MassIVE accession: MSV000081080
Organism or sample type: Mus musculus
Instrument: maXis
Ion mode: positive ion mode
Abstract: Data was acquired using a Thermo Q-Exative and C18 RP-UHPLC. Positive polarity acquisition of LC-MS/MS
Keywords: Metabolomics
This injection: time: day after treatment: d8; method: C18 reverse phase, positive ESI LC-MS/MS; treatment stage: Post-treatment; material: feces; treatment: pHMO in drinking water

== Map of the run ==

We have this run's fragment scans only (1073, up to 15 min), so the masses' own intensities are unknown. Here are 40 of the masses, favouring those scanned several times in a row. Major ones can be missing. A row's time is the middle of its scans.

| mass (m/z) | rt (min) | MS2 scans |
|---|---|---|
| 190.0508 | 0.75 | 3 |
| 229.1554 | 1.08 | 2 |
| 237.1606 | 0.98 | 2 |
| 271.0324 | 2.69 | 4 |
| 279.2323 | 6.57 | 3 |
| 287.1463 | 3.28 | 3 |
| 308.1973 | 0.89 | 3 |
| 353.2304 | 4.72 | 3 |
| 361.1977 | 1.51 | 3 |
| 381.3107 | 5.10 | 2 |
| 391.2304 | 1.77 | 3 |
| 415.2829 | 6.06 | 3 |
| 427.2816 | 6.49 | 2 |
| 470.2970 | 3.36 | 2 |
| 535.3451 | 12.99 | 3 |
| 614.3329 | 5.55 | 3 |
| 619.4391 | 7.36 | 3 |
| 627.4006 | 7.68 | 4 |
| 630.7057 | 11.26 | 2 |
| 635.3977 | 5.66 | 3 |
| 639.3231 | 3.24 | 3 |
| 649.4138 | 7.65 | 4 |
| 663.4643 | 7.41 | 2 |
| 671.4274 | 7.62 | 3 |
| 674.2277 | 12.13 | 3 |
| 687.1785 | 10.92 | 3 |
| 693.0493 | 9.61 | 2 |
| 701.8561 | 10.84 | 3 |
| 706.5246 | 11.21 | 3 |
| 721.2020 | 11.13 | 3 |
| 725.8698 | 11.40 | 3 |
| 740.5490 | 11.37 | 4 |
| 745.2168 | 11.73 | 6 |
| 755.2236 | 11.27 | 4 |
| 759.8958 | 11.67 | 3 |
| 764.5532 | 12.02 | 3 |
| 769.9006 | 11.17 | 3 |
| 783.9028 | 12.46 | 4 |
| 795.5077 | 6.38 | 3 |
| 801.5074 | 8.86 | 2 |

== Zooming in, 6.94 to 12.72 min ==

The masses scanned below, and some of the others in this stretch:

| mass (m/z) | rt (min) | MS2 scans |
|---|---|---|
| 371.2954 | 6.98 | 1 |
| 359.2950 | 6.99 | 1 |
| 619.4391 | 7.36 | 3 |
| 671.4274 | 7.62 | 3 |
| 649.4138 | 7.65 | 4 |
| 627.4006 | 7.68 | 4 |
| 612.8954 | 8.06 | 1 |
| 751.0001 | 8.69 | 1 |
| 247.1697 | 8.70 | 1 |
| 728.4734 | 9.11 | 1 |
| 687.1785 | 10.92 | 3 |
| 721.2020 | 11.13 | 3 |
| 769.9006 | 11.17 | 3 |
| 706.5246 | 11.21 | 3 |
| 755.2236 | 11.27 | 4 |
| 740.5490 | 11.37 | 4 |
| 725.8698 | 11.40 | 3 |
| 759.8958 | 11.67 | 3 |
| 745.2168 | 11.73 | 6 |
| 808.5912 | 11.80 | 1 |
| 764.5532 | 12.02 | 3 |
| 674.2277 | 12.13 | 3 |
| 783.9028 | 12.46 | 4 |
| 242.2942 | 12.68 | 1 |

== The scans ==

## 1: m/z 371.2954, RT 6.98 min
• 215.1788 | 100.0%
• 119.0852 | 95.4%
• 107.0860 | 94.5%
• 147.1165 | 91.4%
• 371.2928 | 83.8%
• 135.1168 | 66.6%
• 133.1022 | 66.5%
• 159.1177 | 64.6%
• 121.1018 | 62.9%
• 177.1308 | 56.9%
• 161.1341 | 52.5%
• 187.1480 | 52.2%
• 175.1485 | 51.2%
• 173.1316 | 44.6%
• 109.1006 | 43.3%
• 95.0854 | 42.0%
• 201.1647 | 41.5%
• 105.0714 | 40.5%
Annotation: The ion is C25H39O2+. Confidence 1.00. Class: Steroids and steroid derivatives.
Peaks: 371.2928: C25H39O2+ (precursor) | 215.1788: C16H23+ | 201.1647: C15H21+ | 187.1480: C14H19+ | 175.1485: C13H19+ | 173.1316: C13H17+ | 159.1177: C12H15+ | 147.1165: C11H15+ | 135.1168: C10H15+ | 133.1022: C10H13+ | 121.1018: C9H13+ | 119.0852: C9H11+ | 109.1006: C8H13+ | 107.0860: C8H11+ | 95.0854: C7H11+

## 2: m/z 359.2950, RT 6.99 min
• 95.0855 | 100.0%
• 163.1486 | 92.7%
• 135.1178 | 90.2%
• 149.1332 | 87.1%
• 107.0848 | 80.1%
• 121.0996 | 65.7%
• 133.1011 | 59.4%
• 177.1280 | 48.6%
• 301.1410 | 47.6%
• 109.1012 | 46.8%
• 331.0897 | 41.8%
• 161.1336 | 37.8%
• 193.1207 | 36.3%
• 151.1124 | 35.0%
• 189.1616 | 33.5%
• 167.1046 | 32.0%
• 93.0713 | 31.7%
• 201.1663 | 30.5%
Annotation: The ion is C24H39O2+. Confidence 0.99. Class: Steroids and steroid derivatives.
Peaks: 193.1207: C12H17O2+ | 177.1280: C12H17O+ | 163.1486: C12H19+ | 161.1336: C12H17+ | 151.1124: C10H15O+ | 149.1332: C11H17+ | 135.1178: C10H15+ | 133.1011: C10H13+ | 109.1012: C8H13+ | 107.0848: C8H11+ | 95.0855: C7H11+

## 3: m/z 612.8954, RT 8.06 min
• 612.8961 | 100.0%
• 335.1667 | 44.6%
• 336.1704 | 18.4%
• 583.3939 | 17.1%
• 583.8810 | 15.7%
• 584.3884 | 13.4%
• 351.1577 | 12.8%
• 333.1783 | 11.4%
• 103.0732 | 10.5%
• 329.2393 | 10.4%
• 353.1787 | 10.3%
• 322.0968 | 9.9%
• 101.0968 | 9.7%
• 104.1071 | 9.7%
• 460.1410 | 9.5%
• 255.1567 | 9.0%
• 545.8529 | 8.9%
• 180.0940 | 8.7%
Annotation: Fragments with one fitting formula: 104.1071 C5H14NO+, 101.0968 C6H13O+. Possible markers: 104.1071 (choline).

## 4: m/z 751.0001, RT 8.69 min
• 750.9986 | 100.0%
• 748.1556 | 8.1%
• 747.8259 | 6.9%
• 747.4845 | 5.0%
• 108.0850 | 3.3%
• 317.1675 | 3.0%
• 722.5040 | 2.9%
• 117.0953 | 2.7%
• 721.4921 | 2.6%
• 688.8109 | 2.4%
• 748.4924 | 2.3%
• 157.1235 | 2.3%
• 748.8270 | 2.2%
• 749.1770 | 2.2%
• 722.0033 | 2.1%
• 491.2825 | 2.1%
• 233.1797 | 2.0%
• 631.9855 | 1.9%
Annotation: Fragments with one fitting formula: 157.1235 C9H17O2+.

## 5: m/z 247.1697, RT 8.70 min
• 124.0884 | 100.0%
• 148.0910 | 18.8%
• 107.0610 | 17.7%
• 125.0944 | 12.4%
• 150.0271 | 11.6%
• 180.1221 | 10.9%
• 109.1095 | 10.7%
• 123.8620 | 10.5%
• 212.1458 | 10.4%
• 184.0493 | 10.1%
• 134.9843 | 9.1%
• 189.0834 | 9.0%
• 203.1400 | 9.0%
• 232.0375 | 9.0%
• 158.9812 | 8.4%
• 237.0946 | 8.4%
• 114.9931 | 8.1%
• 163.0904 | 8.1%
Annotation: The ion is C16H23O2+. Some main peaks are unassigned, so the spectrum may be mixed.

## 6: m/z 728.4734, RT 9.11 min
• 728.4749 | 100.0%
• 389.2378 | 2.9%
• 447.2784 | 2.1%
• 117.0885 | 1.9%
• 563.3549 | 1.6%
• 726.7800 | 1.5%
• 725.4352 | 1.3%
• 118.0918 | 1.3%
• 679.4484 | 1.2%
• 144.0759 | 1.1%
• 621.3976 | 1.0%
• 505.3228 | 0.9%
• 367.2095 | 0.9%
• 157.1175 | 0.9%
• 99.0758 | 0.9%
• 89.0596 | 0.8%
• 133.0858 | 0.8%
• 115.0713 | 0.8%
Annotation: Fragments with one fitting formula: 144.0759 C5H10N3O2+, 89.0596 C4H9O2+. Possible markers: 89.0596 (polyethylene glycol unit).

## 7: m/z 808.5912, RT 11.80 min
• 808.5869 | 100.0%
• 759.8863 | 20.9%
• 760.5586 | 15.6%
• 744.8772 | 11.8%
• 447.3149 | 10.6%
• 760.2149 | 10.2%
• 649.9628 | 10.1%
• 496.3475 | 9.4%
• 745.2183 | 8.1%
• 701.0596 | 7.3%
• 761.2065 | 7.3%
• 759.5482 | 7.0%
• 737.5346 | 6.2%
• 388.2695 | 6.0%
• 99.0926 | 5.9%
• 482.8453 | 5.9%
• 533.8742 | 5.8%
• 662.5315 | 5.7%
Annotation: Neutral losses: C6H10O4 to 662.5315. Fragments with one fitting formula: 99.0926 C5H11N2+.

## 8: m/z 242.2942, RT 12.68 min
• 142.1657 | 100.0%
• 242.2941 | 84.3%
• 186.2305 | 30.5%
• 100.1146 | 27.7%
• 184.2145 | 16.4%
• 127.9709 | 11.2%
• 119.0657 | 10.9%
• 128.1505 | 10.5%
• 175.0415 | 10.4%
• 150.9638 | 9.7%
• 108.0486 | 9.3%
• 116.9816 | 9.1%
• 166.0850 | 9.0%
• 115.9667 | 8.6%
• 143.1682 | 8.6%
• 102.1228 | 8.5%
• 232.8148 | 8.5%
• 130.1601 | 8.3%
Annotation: Neutral losses: C4H8 to 186.2305.

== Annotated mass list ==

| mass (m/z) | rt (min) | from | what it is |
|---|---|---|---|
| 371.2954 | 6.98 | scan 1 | C25H39O2+ |
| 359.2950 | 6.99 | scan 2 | C24H39O2+ |
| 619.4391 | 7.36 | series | probably an ethoxylated polymer, one of a series 44.026 Da apart in neutral mass |
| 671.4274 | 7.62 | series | probably an ethoxylated polymer, one of a series 44.026 Da apart in neutral mass |
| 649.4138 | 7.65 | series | probably an ethoxylated polymer, one of a series 44.026 Da apart in neutral mass |
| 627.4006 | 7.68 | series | probably an ethoxylated polymer, one of a series 44.026 Da apart in neutral mass |
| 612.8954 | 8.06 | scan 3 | unknown |
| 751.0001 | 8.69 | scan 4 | unknown |
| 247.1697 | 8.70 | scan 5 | probably C16H23O2+ (the spectrum may be mixed) |
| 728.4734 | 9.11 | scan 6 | unknown |
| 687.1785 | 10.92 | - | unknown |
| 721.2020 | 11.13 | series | probably an ethoxylated polymer, one of a series 44.026 Da apart in neutral mass |
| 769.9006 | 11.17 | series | probably an ethoxylated polymer, one of a series 44.026 Da apart in neutral mass |
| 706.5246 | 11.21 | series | probably an ethoxylated polymer, one of a series 44.026 Da apart in neutral mass |
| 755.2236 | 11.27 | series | probably an ethoxylated polymer, one of a series 44.026 Da apart in neutral mass |
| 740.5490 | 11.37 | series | probably an ethoxylated polymer, one of a series 44.026 Da apart in neutral mass |
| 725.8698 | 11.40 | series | probably an ethoxylated polymer, one of a series 44.026 Da apart in neutral mass |
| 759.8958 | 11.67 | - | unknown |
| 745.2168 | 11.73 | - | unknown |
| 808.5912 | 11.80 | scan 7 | unknown |
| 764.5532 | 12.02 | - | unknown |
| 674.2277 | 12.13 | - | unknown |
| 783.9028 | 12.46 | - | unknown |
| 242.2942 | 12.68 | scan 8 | unknown |